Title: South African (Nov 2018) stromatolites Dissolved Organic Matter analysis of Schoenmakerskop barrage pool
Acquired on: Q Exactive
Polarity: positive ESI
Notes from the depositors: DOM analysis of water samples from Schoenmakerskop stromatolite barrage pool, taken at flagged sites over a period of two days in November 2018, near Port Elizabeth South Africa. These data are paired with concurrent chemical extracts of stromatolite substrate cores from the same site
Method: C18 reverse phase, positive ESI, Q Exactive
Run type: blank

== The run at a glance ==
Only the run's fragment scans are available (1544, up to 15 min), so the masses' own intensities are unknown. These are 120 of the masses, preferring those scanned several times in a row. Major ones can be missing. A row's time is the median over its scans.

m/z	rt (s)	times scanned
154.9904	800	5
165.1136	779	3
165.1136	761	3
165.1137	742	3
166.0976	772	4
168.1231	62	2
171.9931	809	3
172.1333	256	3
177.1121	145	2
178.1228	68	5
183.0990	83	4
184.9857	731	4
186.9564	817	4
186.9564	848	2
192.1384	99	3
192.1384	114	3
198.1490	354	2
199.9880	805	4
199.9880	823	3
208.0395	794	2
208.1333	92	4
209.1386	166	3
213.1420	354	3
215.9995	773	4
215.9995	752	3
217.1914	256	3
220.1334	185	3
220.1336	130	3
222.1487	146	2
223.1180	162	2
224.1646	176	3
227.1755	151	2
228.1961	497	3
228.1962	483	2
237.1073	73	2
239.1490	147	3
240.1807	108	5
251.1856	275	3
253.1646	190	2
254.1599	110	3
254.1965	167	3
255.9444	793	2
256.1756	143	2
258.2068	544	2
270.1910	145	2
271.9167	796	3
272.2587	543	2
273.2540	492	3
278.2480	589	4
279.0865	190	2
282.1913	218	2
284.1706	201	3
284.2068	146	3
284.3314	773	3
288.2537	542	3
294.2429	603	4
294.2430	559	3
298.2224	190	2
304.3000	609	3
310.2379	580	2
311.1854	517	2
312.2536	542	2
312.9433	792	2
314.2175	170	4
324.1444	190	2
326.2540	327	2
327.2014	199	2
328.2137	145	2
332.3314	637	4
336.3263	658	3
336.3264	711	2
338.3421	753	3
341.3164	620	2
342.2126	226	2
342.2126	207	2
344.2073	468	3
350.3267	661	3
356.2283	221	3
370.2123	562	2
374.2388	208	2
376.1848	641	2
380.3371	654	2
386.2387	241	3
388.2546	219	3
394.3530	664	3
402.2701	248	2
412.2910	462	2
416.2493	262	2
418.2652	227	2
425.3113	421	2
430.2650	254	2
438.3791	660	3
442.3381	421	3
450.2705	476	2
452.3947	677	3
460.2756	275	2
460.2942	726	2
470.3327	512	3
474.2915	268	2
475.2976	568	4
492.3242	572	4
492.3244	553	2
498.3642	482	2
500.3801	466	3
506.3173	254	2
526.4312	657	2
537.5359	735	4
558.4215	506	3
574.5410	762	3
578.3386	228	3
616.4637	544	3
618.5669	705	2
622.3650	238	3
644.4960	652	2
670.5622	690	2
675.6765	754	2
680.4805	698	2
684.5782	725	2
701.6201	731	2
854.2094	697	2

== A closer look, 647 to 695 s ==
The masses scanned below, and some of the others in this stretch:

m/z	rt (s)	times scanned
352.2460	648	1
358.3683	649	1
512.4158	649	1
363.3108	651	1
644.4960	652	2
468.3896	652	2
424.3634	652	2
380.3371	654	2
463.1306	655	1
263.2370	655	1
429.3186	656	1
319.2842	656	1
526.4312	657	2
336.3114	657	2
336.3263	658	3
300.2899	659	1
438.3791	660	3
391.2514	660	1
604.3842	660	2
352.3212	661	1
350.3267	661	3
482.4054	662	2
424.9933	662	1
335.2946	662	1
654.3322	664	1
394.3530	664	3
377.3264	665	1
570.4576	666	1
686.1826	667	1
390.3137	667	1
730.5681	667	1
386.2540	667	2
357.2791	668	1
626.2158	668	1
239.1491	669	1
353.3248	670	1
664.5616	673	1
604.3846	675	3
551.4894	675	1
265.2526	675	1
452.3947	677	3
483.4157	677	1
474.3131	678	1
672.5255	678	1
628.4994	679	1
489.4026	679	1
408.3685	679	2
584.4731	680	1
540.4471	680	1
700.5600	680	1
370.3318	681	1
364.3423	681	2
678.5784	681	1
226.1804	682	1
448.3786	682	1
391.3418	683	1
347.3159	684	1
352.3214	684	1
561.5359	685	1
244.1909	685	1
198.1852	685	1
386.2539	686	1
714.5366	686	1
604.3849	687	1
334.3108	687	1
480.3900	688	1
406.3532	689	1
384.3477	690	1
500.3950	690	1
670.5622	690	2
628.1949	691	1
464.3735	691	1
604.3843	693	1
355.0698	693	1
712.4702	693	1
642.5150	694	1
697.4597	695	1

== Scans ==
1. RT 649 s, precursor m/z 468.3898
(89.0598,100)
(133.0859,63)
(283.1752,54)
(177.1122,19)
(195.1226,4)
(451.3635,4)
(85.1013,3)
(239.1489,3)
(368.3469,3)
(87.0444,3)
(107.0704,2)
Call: Ion C24H54NO7+, likely [M+NH4]+ of C24H50O7; structure open. Likely class: Organooxygen compounds.
Peak formulas, by exact mass:
  195.1226: C8H19O5+
  283.1752: C12H27O7+
Chance of each structure for C24H50O7 [M+NH4]+:
  Hexaethylene glycol monododecyl ether, CCCCCCCCCCCCOCCOCCOCCOCCOCCOCCO: 0.23
  CCCCCCCCCCC(C)OCCOCCOCCOCCOCCOCCO (in silico): 0.05
  none of these: 0.72

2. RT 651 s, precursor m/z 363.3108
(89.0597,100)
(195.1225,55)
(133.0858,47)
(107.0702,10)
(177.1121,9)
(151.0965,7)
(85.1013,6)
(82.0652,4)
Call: Tentatively 3,6,9,12-Tetraoxatetracosan-1-ol, CCCCCCCCCCCCOCCOCCOCCOCCO or a related isomer (C20H42O5, [M+H]+). Likely class: Organooxygen compounds.
Peak formulas, by exact mass:
  85.1013: C6H13+
  107.0702: C4H11O3+
  151.0965: C6H15O4+
  195.1225: C8H19O5+

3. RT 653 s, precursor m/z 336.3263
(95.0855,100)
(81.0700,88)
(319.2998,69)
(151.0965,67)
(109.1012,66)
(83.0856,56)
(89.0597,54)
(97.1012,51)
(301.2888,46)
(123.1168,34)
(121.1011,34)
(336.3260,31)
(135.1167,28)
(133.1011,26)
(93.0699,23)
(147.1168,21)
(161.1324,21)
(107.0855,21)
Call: Ion formula probably C22H42NO+.
Peak formulas, by exact mass:
  81.0700: C6H9+
  83.0856: C6H11+
  93.0699: C7H9+
  95.0855: C7H11+
  97.1012: C7H13+
  107.0855: C8H11+
  109.1012: C8H13+
  121.1011: C9H13+
  123.1168: C9H15+
  133.1011: C10H13+
  135.1167: C10H15+
  147.1168: C11H15+
  161.1324: C12H17+
  301.2888: C22H37+ (loss of H2O + NH3)
  319.2998: C22H39O+ (loss of NH3)
  336.3260: C22H42NO+ (precursor)

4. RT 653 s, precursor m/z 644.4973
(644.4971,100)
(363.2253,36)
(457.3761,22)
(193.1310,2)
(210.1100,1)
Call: Ion C36H67N3NaO5+, likely [M+Na]+ of C36H67N3O5; structure open.
Peak formulas, by exact mass:
  193.1310: C9H18N2NaO+
  363.2253: C18H32N2NaO4+
  457.3761: C27H50N2NaO2+
  644.4971: C36H67N3NaO5+ (precursor)

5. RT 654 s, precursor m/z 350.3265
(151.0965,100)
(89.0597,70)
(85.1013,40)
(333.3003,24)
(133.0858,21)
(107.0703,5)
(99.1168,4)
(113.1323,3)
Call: Tentatively 2-[2-(2-tridecoxyethoxy)ethoxy]ethanol, CCCCCCCCCCCCCOCCOCCOCCO or a related isomer (C19H40O4, [M+NH4]+). Likely class: Organooxygen compounds.
Peak formulas, by exact mass:
  85.1013: C6H13+
  107.0703: C4H11O3+
  151.0965: C6H15O4+
  333.3003: C19H41O4+ (loss of NH3)

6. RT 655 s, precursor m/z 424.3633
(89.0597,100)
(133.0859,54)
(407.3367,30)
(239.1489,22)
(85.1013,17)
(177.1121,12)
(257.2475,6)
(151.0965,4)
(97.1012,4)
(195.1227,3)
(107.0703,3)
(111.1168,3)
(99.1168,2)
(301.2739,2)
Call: Tentatively Laureth-5, CCCCCCCCCCCCOCCOCCOCCOCCOCCO or a related isomer (C22H46O6, [M+NH4]+). Likely class: Organooxygen compounds.
Peak formulas, by exact mass:
  85.1013: C6H13+
  151.0965: C6H15O4+
  239.1489: C10H23O6+
  407.3367: C22H47O6+ (loss of NH3)

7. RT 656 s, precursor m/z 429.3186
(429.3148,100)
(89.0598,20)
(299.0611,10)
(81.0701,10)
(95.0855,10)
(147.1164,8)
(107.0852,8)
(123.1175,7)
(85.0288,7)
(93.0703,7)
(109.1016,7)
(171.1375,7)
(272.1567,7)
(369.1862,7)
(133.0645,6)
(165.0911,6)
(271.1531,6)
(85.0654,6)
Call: Appears at about the same time as scan 6, and together they fit one molecule, C22H46O6, as [M+NH4]+ there and [M+Na]+ here. From this scan alone: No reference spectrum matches. Formula: undetermined. By mass alone: 165.0911 C10H13O2+, 147.1164 C11H15+, 109.1016 C8H13+, 107.0852 C8H11+, 95.0855 C7H11+, 93.0703 C7H9+, 89.0598 C4H9O2+, 85.0288 C4H5O2+, 81.0701 C6H9+.

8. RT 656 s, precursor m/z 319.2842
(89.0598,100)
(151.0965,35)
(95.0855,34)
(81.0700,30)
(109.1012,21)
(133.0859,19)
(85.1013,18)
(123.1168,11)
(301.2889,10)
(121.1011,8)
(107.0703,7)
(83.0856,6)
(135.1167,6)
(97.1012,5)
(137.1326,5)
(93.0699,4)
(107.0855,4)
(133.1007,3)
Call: Tentatively Triethylene Glycol Monododecyl Ether, CCCCCCCCCCCCOCCOCCOCCO or a related isomer (C18H38O4, [M+H]+).
Peak formulas, by exact mass:
  81.0700: C6H9+
  83.0856: C6H11+
  85.1013: C6H13+
  93.0699: C7H9+
  95.0855: C7H11+
  97.1012: C7H13+
  107.0703: C4H11O3+
  109.1012: C8H13+
  121.1011: C9H13+
  123.1168: C9H15+
  135.1167: C10H15+
  137.1326: C10H17+
  151.0965: C6H15O4+
Chance of each structure for C18H38O4 [M+H]+:
  Triethylene Glycol Monododecyl Ether, CCCCCCCCCCCCOCCOCCOCCO: 0.21
  none of these: 0.79

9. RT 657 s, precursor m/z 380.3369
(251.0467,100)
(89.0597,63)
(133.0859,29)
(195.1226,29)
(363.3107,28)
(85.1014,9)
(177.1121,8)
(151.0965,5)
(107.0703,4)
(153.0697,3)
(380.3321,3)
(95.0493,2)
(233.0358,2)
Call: Appears at about the same time as scan 2, and together they fit one molecule, C20H42O5, as [M+H]+ there and [M+NH4]+ here. The ion is then C20H46NO5+.
Peak formulas, by exact mass:
  85.1014: C6H13+
  107.0703: C4H11O3+
  151.0965: C6H15O4+
  195.1226: C8H19O5+
  363.3107: C20H43O5+ (loss of NH3)

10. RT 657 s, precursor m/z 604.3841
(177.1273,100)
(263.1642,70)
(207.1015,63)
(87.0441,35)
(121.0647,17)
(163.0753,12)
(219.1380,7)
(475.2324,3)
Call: Likely Cc1cc(CCC(=O)OCCOCCOCCOC(=O)CCc2cc(C)c(O)c(C(C)(C)C)c2)cc(C(C)(C)C)c1O (C34H50O8, [M+NH4]+). Likely class: Benzene and substituted derivatives.
Peak formulas, by exact mass:
  87.0441: C4H7O2+
  121.0647: C8H9O+
  163.0753: C10H11O2+
  177.1273: C12H17O+ (piece *Cc1cc(C)c(O)c(C(C)(C)C)c1)
  207.1015: C12H15O3+
  219.1380: C14H19O2+ (piece *C(=O)CCc1cc(C)c(O)c(C(C)(C)C)c1)
  263.1642: C16H23O3+ (piece *CCOC(=O)CCc1cc(C)c(O)c(C(C)(C)C)c1)
Chance of each structure for C34H50O8 [M+NH4]+:
  Cc1cc(CCC(=O)OCCOCCOCCOC(=O)CCc2cc(C)c(O)c(C(C)(C)C)c2)cc(C(C)(C)C)c1O: 0.85
  none of these: 0.15

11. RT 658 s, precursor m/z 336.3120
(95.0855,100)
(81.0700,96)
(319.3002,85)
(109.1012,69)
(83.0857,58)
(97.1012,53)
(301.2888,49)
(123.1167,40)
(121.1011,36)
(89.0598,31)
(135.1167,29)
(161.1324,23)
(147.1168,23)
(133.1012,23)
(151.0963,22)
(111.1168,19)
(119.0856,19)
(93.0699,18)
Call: Elutes with scan 8, and the two masses fit one molecule, C18H38O4, as [M+H]+ there and [M+NH4]+ here. Tentatively Triethylene Glycol Monododecyl Ether, CCCCCCCCCCCCOCCOCCOCCO or a related isomer (C18H38O4, [M+NH4]+). A better scan would help confirm this.
Peak formulas, by exact mass:
  81.0700: C6H9+
  83.0857: C6H11+
  93.0699: C7H9+
  95.0855: C7H11+
  97.1012: C7H13+
  109.1012: C8H13+
  111.1168: C8H15+
  119.0856: C9H11+
  121.1011: C9H13+
  123.1167: C9H15+
  133.1012: C10H13+
  135.1167: C10H15+
  147.1168: C11H15+
  151.0963: C6H15O4+
  161.1324: C12H17+

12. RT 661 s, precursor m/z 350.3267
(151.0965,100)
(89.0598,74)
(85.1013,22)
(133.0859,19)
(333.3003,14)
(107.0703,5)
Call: Tentatively 2-[2-(2-tridecoxyethoxy)ethoxy]ethanol, CCCCCCCCCCCCCOCCOCCOCCO or a related isomer (C19H40O4, [M+NH4]+). Likely class: Organooxygen compounds.
Peak formulas, by exact mass:
  85.1013: C6H13+
  107.0703: C4H11O3+
  151.0965: C6H15O4+
  333.3003: C19H41O4+ (loss of NH3)

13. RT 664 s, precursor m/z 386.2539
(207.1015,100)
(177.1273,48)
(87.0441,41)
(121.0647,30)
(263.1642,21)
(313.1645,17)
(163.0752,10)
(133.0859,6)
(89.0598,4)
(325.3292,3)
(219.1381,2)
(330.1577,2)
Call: Likely Cc1cc(CCC(=O)OCCOCCOCCO)cc(C(C)(C)C)c1O (C20H32O6, [M+NH4]+). Likely class: Benzene and substituted derivatives.
Peak formulas, by exact mass:
  87.0441: C4H7O2+
  89.0598: C4H9O2+ (piece *CCOCCO)
  121.0647: C8H9O+
  133.0859: C6H13O3+ (piece *CCOCCOCCO)
  163.0752: C10H11O2+
  177.1273: C12H17O+ (piece *Cc1cc(C)c(O)c(C(C)(C)C)c1)
  207.1015: C12H15O3+
  313.1645: C16H25O6+ (piece *c1cc(CCC(=O)OCCOCCOCCO)cc(C)c1O)
Chance of each structure for C20H32O6 [M+NH4]+:
  Cc1cc(CCC(=O)OCCOCCOCCO)cc(C(C)(C)C)c1O: 0.80
  none of these: 0.20

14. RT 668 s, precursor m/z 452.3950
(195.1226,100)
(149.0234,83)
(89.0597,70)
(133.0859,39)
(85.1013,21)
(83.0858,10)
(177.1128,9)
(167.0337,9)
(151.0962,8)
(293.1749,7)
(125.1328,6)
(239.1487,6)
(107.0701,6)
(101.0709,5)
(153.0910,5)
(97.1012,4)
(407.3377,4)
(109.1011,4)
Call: Ion C24H54NO6+, likely [M+NH4]+ of C24H50O6; structure open.
Peak formulas, by exact mass:
  83.0858: C6H11+
  85.1013: C6H13+
  107.0701: C4H11O3+
  125.1328: C9H17+
  151.0962: C6H15O4+
  153.0910: C9H13O2+
  195.1226: C8H19O5+
  239.1487: C10H23O6+
Chance of each structure for C24H50O6 [M+NH4]+:
  CCCCCCCCCCCCCCOCCOCCOCCOCCOCCO: 0.10
  none of these: 0.90

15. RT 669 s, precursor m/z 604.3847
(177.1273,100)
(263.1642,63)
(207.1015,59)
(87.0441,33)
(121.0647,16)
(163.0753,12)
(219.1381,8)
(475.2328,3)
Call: Likely Cc1cc(CCC(=O)OCCOCCOCCOC(=O)CCc2cc(C)c(O)c(C(C)(C)C)c2)cc(C(C)(C)C)c1O (C34H50O8, [M+NH4]+). Likely class: Benzene and substituted derivatives.
Peak formulas, by exact mass:
  87.0441: C4H7O2+
  121.0647: C8H9O+
  163.0753: C10H11O2+
  177.1273: C12H17O+ (piece *Cc1cc(C)c(O)c(C(C)(C)C)c1)
  207.1015: C12H15O3+
  219.1381: C14H19O2+ (piece *C(=O)CCc1cc(C)c(O)c(C(C)(C)C)c1)
  263.1642: C16H23O3+ (piece *CCOC(=O)CCc1cc(C)c(O)c(C(C)(C)C)c1)
Chance of each structure for C34H50O8 [M+NH4]+:
  Cc1cc(CCC(=O)OCCOCCOCCOC(=O)CCc2cc(C)c(O)c(C(C)(C)C)c2)cc(C(C)(C)C)c1O: 0.85
  none of these: 0.15

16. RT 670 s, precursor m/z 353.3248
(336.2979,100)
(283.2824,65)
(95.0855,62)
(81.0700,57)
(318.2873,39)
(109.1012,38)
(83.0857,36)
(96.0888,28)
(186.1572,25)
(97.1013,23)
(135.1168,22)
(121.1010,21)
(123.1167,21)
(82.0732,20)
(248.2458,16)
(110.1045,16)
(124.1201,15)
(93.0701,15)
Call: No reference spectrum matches. Formula: undetermined. Mass differences fit NH3 to 336.2979, H2O + NH3 to 318.2873. By mass alone: 135.1168 C10H15+, 123.1167 C9H15+, 121.1010 C9H13+, 109.1012 C8H13+, 97.1013 C7H13+, 95.0855 C7H11+, 93.0701 C7H9+, 83.0857 C6H11+, 81.0700 C6H9+.

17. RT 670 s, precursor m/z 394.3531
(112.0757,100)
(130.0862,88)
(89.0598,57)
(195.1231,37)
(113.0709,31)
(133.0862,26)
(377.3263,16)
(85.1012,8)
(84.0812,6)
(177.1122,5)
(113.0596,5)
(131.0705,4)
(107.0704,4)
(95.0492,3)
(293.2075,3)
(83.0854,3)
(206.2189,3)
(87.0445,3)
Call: Ion formula probably C21H48NO5+.
Peak formulas, by exact mass:
  85.1012: C6H13+
  113.0596: C6H9O2+
  195.1231: C8H19O5+
  377.3263: C21H45O5+ (loss of NH3)

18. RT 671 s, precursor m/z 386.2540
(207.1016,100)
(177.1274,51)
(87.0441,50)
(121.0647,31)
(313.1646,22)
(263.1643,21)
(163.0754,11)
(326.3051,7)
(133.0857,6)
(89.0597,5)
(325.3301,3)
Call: Likely Cc1cc(CCC(=O)OCCOCCOCCO)cc(C(C)(C)C)c1O (C20H32O6, [M+NH4]+). Likely class: Benzene and substituted derivatives.
Peak formulas, by exact mass:
  87.0441: C4H7O2+
  89.0597: C4H9O2+ (piece *CCOCCO)
  121.0647: C8H9O+
  133.0857: C6H13O3+ (piece *CCOCCOCCO)
  163.0754: C10H11O2+
  177.1274: C12H17O+ (piece *Cc1cc(C)c(O)c(C(C)(C)C)c1)
  207.1016: C12H15O3+
  313.1646: C16H25O6+ (piece *c1cc(CCC(=O)OCCOCCOCCO)cc(C)c1O)
Chance of each structure for C20H32O6 [M+NH4]+:
  Cc1cc(CCC(=O)OCCOCCOCCO)cc(C(C)(C)C)c1O: 0.80
  none of these: 0.20

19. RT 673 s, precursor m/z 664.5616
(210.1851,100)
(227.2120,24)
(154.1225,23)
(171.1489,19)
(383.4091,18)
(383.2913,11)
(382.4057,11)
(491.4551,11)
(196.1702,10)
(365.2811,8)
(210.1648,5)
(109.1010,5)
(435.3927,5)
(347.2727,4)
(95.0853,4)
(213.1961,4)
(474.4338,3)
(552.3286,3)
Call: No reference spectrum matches. Formula: undetermined. By mass alone: 171.1489 C9H19N2O+, 154.1225 C9H16NO+.

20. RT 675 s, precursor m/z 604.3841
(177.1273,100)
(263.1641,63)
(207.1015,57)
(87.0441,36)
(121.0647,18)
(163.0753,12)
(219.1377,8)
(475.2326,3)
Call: Likely Cc1cc(CCC(=O)OCCOCCOCCOC(=O)CCc2cc(C)c(O)c(C(C)(C)C)c2)cc(C(C)(C)C)c1O (C34H50O8, [M+NH4]+). Likely class: Benzene and substituted derivatives.
Peak formulas, by exact mass:
  87.0441: C4H7O2+
  121.0647: C8H9O+
  163.0753: C10H11O2+
  177.1273: C12H17O+ (piece *Cc1cc(C)c(O)c(C(C)(C)C)c1)
  207.1015: C12H15O3+
  219.1377: C14H19O2+ (piece *C(=O)CCc1cc(C)c(O)c(C(C)(C)C)c1)
  263.1641: C16H23O3+ (piece *CCOC(=O)CCc1cc(C)c(O)c(C(C)(C)C)c1)
Chance of each structure for C34H50O8 [M+NH4]+:
  Cc1cc(CCC(=O)OCCOCCOCCOC(=O)CCc2cc(C)c(O)c(C(C)(C)C)c2)cc(C(C)(C)C)c1O: 0.85
  none of these: 0.15

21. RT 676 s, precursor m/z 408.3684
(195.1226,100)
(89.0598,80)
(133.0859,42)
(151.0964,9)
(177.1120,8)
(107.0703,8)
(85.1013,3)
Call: Tentatively 2-[2-[2-(2-tetradecoxyethoxy)ethoxy]ethoxy]ethanol, CCCCCCCCCCCCCCOCCOCCOCCOCCO or a related isomer (C22H46O5, [M+NH4]+). Likely class: Organooxygen compounds.
Peak formulas, by exact mass:
  107.0703: C4H11O3+
  151.0964: C6H15O4+
  195.1226: C8H19O5+

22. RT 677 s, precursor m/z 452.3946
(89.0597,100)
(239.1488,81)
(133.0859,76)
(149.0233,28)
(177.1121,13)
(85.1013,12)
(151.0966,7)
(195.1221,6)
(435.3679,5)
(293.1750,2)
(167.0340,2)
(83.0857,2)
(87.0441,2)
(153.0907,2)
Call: Likely CCCCCCCCCCCCCCOCCOCCOCCOCCOCCO or a close isomer (C24H50O6, [M+NH4]+). Likely class: Organooxygen compounds.
Peak formulas, by exact mass:
  85.1013: C6H13+
  151.0966: C6H15O4+
  195.1221: C8H19O5+
  239.1488: C10H23O6+
  435.3679: C24H51O6+ (loss of NH3)

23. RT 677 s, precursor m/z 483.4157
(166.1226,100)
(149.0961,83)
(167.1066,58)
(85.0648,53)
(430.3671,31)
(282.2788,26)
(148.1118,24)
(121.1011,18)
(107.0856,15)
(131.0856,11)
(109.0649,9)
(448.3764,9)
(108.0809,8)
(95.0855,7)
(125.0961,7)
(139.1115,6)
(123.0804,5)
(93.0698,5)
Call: Ion C28H55N2O4+, likely [M+NH4]+ of C28H51NO4; structure open.
Peak formulas, by exact mass:
  85.0648: C5H9O+
  93.0698: C7H9+
  95.0855: C7H11+
  107.0856: C8H11+
  108.0809: C7H10N+
  109.0649: C7H9O+
  121.1011: C9H13+
  123.0804: C8H11O+
  125.0961: C8H13O+
  131.0856: C10H11+
  139.1115: C9H15O+
  148.1118: C10H14N+
  149.0961: C10H13O+
  166.1226: C10H16NO+
  167.1066: C10H15O2+
  282.2788: C18H36NO+
  430.3671: C28H48NO2+ (loss of 2 H2O + NH3)

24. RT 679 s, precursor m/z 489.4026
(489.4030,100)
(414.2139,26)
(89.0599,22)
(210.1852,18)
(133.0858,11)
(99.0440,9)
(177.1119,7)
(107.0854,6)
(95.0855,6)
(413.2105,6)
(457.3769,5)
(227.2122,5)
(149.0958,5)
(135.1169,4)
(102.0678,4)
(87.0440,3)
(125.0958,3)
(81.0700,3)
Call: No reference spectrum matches. Formula: undetermined. Mass differences fit CH4O to 457.3769. By mass alone: 149.0958 C10H13O+, 135.1169 C10H15+, 133.0858 C6H13O3+, 125.0958 C8H13O+, 107.0854 C8H11+, 99.0440 C5H7O2+, 95.0855 C7H11+, 89.0599 C4H9O2+, 87.0440 C4H7O2+, 81.0700 C6H9+.

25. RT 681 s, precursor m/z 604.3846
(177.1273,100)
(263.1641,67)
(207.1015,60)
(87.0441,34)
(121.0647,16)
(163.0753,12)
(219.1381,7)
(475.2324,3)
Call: Likely Cc1cc(CCC(=O)OCCOCCOCCOC(=O)CCc2cc(C)c(O)c(C(C)(C)C)c2)cc(C(C)(C)C)c1O (C34H50O8, [M+NH4]+). Likely class: Benzene and substituted derivatives.
Peak formulas, by exact mass:
  87.0441: C4H7O2+
  121.0647: C8H9O+
  163.0753: C10H11O2+
  177.1273: C12H17O+ (piece *Cc1cc(C)c(O)c(C(C)(C)C)c1)
  207.1015: C12H15O3+
  219.1381: C14H19O2+ (piece *C(=O)CCc1cc(C)c(O)c(C(C)(C)C)c1)
  263.1641: C16H23O3+ (piece *CCOC(=O)CCc1cc(C)c(O)c(C(C)(C)C)c1)
Chance of each structure for C34H50O8 [M+NH4]+:
  Cc1cc(CCC(=O)OCCOCCOCCOC(=O)CCc2cc(C)c(O)c(C(C)(C)C)c2)cc(C(C)(C)C)c1O: 0.85
  none of these: 0.15

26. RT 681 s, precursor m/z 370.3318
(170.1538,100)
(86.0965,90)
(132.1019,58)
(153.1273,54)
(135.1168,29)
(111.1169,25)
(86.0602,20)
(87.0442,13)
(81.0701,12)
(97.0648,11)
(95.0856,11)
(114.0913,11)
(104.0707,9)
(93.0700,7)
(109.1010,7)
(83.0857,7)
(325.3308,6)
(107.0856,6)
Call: Tentatively Leu-C16:0, CCCCCCCCCCCCCCCC(=O)NC(CC(C)C)C(=O)O or a related isomer (C22H43NO3, [M+H]+).
Peak formulas, by exact mass:
  81.0701: C6H9+
  83.0857: C6H11+
  86.0602: C4H8NO+
  86.0965: C5H12N+
  87.0442: C4H7O2+
  93.0700: C7H9+
  95.0856: C7H11+
  97.0648: C6H9O+
  104.0707: C4H10NO2+
  107.0856: C8H11+
  109.1010: C8H13+
  111.1169: C8H15+
  114.0913: C6H12NO+
  132.1019: C6H14NO2+
  135.1168: C10H15+
  153.1273: C10H17O+
  170.1538: C10H20NO+
Chance of each structure for C22H43NO3 [M+H]+:
  Leu-C16:0, CCCCCCCCCCCCCCCC(=O)NC(CC(C)C)C(=O)O: 0.06
  N-Palmitoyl isoleucine, CCCCCCCCCCCCCCCC(=O)NC(C(=O)O)C(C)CC: 0.04
  [(3R)-1-amino-1-oxodecan-3-yl] dodecanoate, CCCCCCCCCCCC(=O)OC(CCCCCCC)CC(N)=O: 0.04
  none of these: 0.86

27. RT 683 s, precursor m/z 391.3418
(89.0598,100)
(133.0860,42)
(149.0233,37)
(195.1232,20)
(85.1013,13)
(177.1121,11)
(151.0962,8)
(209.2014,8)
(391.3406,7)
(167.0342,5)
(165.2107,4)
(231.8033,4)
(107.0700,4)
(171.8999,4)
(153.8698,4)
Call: Comes out with scan 21, and the two masses fit one molecule, C22H46O5, as [M+NH4]+ there and [M+H]+ here. Likely 2-[2-[2-(2-tetradecoxyethoxy)ethoxy]ethoxy]ethanol, CCCCCCCCCCCCCCOCCOCCOCCOCCO or a close isomer (C22H46O5, [M+H]+). Likely class: Organooxygen compounds.
Peak formulas, by exact mass:
  85.1013: C6H13+
  151.0962: C6H15O4+
  195.1232: C8H19O5+
  391.3406: C22H47O5+ (precursor)

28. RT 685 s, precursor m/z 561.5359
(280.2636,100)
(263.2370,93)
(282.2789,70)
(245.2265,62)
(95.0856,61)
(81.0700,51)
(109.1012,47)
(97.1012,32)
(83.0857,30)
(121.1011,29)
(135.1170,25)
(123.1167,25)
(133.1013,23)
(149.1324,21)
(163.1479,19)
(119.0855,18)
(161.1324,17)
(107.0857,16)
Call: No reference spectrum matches. Ranked ion formulas (unconfirmed): C36H69N2O2+ 0.77. Assuming C36H69N2O2+: fragment formulas: 282.2789 C18H36NO+, 280.2636 C18H34NO+, 263.2370 C18H31O+, 245.2265 C18H29+, 163.1479 C12H19+, 161.1324 C12H17+, 149.1324 C11H17+, 135.1170 C10H15+, 133.1013 C10H13+, 123.1167 C9H15+, 121.1011 C9H13+, 119.0855 C9H11+, 109.1012 C8H13+, 107.0857 C8H11+, 97.1012 C7H13+, 95.0856 C7H11+, 83.0857 C6H11+, 81.0700 C6H9+.

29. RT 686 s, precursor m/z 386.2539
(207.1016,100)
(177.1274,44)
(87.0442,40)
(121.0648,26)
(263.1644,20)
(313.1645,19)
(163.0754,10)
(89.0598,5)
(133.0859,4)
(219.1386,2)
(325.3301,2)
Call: Likely Cc1cc(CCC(=O)OCCOCCOCCO)cc(C(C)(C)C)c1O (C20H32O6, [M+NH4]+). Likely class: Benzene and substituted derivatives.
Peak formulas, by exact mass:
  87.0442: C4H7O2+
  89.0598: C4H9O2+ (piece *CCOCCO)
  121.0648: C8H9O+
  133.0859: C6H13O3+ (piece *CCOCCOCCO)
  163.0754: C10H11O2+
  177.1274: C12H17O+ (piece *Cc1cc(C)c(O)c(C(C)(C)C)c1)
  207.1016: C12H15O3+
  313.1645: C16H25O6+ (piece *c1cc(CCC(=O)OCCOCCOCCO)cc(C)c1O)
Chance of each structure for C20H32O6 [M+NH4]+:
  Cc1cc(CCC(=O)OCCOCCOCCO)cc(C(C)(C)C)c1O: 0.80
  none of these: 0.20

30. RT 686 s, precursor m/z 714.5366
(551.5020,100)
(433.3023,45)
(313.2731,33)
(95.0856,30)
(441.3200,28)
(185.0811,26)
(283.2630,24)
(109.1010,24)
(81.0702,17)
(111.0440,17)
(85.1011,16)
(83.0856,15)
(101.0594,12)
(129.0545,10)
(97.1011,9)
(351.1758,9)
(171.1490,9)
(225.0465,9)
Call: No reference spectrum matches. Formula: undetermined. By mass alone: 171.1490 C9H19N2O+, 129.0545 C6H9O3+, 111.0440 C6H7O2+, 109.1010 C8H13+, 101.0594 C5H9O2+, 97.1011 C7H13+, 95.0856 C7H11+, 85.1011 C6H13+, 83.0856 C6H11+, 81.0702 C6H9+.

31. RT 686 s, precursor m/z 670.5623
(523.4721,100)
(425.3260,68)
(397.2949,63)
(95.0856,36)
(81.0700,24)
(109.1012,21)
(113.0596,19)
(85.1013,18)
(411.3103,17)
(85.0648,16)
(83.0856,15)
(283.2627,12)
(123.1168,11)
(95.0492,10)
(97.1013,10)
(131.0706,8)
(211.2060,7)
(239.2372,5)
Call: Ion formula probably C39H76NO7+.
Peak formulas, by exact mass:
  81.0700: C6H9+
  83.0856: C6H11+
  85.0648: C5H9O+
  85.1013: C6H13+
  95.0492: C6H7O+
  95.0856: C7H11+
  97.1013: C7H13+
  109.1012: C8H13+
  113.0596: C6H9O2+
  123.1168: C9H15+
  131.0706: C6H11O3+
  211.2060: C14H27O+
  239.2372: C16H31O+
  283.2627: C18H35O2+
  397.2949: C23H41O5+
  411.3103: C24H43O5+
  425.3260: C25H45O5+
  523.4721: C33H63O4+

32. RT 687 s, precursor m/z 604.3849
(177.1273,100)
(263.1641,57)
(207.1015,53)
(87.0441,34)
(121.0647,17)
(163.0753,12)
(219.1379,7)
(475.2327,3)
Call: Likely Cc1cc(CCC(=O)OCCOCCOCCOC(=O)CCc2cc(C)c(O)c(C(C)(C)C)c2)cc(C(C)(C)C)c1O (C34H50O8, [M+NH4]+). Likely class: Benzene and substituted derivatives.
Peak formulas, by exact mass:
  87.0441: C4H7O2+
  121.0647: C8H9O+
  163.0753: C10H11O2+
  177.1273: C12H17O+ (piece *Cc1cc(C)c(O)c(C(C)(C)C)c1)
  207.1015: C12H15O3+
  219.1379: C14H19O2+ (piece *C(=O)CCc1cc(C)c(O)c(C(C)(C)C)c1)
  263.1641: C16H23O3+ (piece *CCOC(=O)CCc1cc(C)c(O)c(C(C)(C)C)c1)
Chance of each structure for C34H50O8 [M+NH4]+:
  Cc1cc(CCC(=O)OCCOCCOCCOC(=O)CCc2cc(C)c(O)c(C(C)(C)C)c2)cc(C(C)(C)C)c1O: 0.85
  none of these: 0.15

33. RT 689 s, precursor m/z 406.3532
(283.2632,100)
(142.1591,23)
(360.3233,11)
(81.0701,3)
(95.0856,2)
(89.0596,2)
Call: The ion is C22H48NO5+. Some main peaks are unassigned, so the spectrum may be mixed.

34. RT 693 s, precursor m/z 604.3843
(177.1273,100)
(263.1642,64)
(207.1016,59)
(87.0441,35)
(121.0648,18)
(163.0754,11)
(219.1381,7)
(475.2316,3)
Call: Likely Cc1cc(CCC(=O)OCCOCCOCCOC(=O)CCc2cc(C)c(O)c(C(C)(C)C)c2)cc(C(C)(C)C)c1O (C34H50O8, [M+NH4]+). Likely class: Benzene and substituted derivatives.
Peak formulas, by exact mass:
  87.0441: C4H7O2+
  121.0648: C8H9O+
  163.0754: C10H11O2+
  177.1273: C12H17O+ (piece *Cc1cc(C)c(O)c(C(C)(C)C)c1)
  207.1016: C12H15O3+
  219.1381: C14H19O2+ (piece *C(=O)CCc1cc(C)c(O)c(C(C)(C)C)c1)
  263.1642: C16H23O3+ (piece *CCOC(=O)CCc1cc(C)c(O)c(C(C)(C)C)c1)
Chance of each structure for C34H50O8 [M+NH4]+:
  Cc1cc(CCC(=O)OCCOCCOCCOC(=O)CCc2cc(C)c(O)c(C(C)(C)C)c2)cc(C(C)(C)C)c1O: 0.85
  none of these: 0.15

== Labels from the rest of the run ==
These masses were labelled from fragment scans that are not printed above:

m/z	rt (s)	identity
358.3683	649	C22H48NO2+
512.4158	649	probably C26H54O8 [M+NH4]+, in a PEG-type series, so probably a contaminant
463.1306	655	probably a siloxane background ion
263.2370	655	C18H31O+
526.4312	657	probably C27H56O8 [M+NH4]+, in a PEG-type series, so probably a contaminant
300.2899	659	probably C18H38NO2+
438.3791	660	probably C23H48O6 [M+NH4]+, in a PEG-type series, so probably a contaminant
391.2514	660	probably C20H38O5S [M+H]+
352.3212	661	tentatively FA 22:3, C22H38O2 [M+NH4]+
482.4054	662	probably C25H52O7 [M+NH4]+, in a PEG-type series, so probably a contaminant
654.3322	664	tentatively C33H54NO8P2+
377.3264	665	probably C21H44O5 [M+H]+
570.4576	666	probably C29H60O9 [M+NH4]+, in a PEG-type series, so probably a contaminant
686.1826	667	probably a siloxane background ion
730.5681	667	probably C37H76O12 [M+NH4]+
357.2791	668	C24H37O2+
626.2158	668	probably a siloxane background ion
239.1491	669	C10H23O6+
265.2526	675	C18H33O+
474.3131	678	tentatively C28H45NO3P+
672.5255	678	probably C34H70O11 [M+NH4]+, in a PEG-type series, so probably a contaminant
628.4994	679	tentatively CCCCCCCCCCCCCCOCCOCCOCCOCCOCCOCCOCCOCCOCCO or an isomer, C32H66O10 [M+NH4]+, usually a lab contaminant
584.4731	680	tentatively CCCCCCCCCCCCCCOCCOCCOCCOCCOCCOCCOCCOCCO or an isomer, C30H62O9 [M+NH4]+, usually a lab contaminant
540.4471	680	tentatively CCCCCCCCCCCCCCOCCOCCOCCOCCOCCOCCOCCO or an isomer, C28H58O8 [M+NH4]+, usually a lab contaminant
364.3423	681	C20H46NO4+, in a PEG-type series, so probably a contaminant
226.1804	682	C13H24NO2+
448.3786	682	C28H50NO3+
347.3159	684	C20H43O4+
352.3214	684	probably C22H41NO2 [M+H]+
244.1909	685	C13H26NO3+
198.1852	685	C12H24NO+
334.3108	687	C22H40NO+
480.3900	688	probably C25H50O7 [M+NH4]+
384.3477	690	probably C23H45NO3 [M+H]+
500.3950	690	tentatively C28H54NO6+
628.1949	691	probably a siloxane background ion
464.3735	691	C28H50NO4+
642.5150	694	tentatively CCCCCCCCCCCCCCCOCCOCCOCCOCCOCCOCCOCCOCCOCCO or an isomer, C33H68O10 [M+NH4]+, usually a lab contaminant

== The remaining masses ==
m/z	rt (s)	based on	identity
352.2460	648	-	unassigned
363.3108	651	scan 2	tentatively 3,6,9,12-Tetraoxatetracosan-1-ol or an isomer, C20H42O5 [M+H]+, usually a lab contaminant
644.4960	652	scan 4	probably C36H67N3O5 [M+Na]+
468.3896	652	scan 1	probably C24H50O7 [M+NH4]+, in a PEG-type series, so probably a contaminant
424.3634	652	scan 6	tentatively Laureth-5 or an isomer, C22H46O6 [M+NH4]+, usually a lab contaminant
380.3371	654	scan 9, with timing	probably [M+NH4]+ of the molecule that gives 363.3108 (tentatively 3,6,9,12-Tetraoxatetracosan-1-ol or an isomer), usually a lab contaminant
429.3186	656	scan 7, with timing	probably [M+Na]+ of the molecule that gives 424.3634 (tentatively Laureth-5 or an isomer), usually a lab contaminant
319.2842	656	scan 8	tentatively Triethylene Glycol Monododecyl Ether or an isomer, C18H38O4 [M+H]+, usually a lab contaminant
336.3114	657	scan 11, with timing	probably [M+NH4]+ of the molecule that gives 319.2842 (tentatively Triethylene Glycol Monododecyl Ether or an isomer), usually a lab contaminant
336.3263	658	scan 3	tentatively C22H42NO+
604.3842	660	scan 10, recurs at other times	likely Cc1cc(CCC(=O)OCCOCCOCCOC(=O)CCc2cc(C)c(O)c(C(C)(C)C)c2)cc(C(C)(C)C)c1O, C34H50O8 [M+NH4]+, usually a lab contaminant (perhaps background, or a peak's tail)
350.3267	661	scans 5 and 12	tentatively 2-[2-(2-tridecoxyethoxy)ethoxy]ethanol or an isomer, C19H40O4 [M+NH4]+, usually a lab contaminant
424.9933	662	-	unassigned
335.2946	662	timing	probably [M+H]+ of the molecule that gives 352.3212 (tentatively FA 22:3)
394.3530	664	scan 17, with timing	probably [M+NH4]+ of the molecule that gives 377.3264 (C21H44O5)
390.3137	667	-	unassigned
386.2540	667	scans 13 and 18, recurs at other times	likely Cc1cc(CCC(=O)OCCOCCOCCO)cc(C(C)(C)C)c1O, C20H32O6 [M+NH4]+, usually a lab contaminant (perhaps background, or a peak's tail)
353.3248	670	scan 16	unassigned
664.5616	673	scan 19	unassigned
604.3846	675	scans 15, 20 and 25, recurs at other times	likely Cc1cc(CCC(=O)OCCOCCOCCOC(=O)CCc2cc(C)c(O)c(C(C)(C)C)c2)cc(C(C)(C)C)c1O, C34H50O8 [M+NH4]+, usually a lab contaminant (perhaps background, or a peak's tail)
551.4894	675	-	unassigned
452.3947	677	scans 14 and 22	likely CCCCCCCCCCCCCCOCCOCCOCCOCCOCCO or an isomer, C24H50O6 [M+NH4]+, usually a lab contaminant
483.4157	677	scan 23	probably C28H51NO4 [M+NH4]+
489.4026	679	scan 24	unassigned
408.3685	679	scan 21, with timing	probably [M+NH4]+ of the molecule that gives 391.3418 (C22H46O5), usually a lab contaminant
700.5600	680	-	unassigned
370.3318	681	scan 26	tentatively Leu-C16:0 or an isomer, C22H43NO3 [M+H]+
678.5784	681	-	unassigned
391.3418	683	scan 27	likely 2-[2-[2-(2-tetradecoxyethoxy)ethoxy]ethoxy]ethanol or an isomer, C22H46O5 [M+H]+, usually a lab contaminant
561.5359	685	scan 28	unassigned
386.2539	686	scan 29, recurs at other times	likely Cc1cc(CCC(=O)OCCOCCOCCO)cc(C(C)(C)C)c1O, C20H32O6 [M+NH4]+, usually a lab contaminant (perhaps background, or a peak's tail)
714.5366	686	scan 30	unassigned
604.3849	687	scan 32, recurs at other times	likely Cc1cc(CCC(=O)OCCOCCOCCOC(=O)CCc2cc(C)c(O)c(C(C)(C)C)c2)cc(C(C)(C)C)c1O, C34H50O8 [M+NH4]+, usually a lab contaminant (perhaps background, or a peak's tail)
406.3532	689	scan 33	probably C22H48NO5+ (the spectrum may be mixed)
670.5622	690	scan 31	tentatively C39H76NO7+
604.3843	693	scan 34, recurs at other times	likely Cc1cc(CCC(=O)OCCOCCOCCOC(=O)CCc2cc(C)c(O)c(C(C)(C)C)c2)cc(C(C)(C)C)c1O, C34H50O8 [M+NH4]+, usually a lab contaminant (perhaps background, or a peak's tail)
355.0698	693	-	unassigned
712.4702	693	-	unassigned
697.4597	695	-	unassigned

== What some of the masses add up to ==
- At 651 s, 2 masses probably come from one molecule, tentatively 3,6,9,12-Tetraoxatetracosan-1-ol or an isomer (C20H42O5), usually a lab contaminant: 363.3108 [M+H]+ and 380.3371 [M+NH4]+.
- At 652 s, 2 masses probably come from one molecule, tentatively Laureth-5 or an isomer (C22H46O6), usually a lab contaminant: 424.3634 [M+NH4]+ and 429.3186 [M+Na]+.
- At 656 s, 2 masses probably come from one molecule, tentatively Triethylene Glycol Monododecyl Ether or an isomer (C18H38O4), usually a lab contaminant: 319.2842 [M+H]+ and 336.3114 [M+NH4]+.
- At 661 s, 2 masses probably come from one molecule, tentatively FA 22:3 (C22H38O2): 352.3212 [M+NH4]+ and 335.2946 [M+H]+.
- At 665 s, 2 masses probably come from one molecule, C21H44O5: 377.3264 [M+H]+ and 394.3530 [M+NH4]+.
- At 683 s, 2 masses probably come from one molecule, likely 2-[2-[2-(2-tetradecoxyethoxy)ethoxy]ethoxy]ethanol or an isomer (C22H46O5), usually a lab contaminant: 391.3418 [M+H]+ and 408.3685 [M+NH4]+.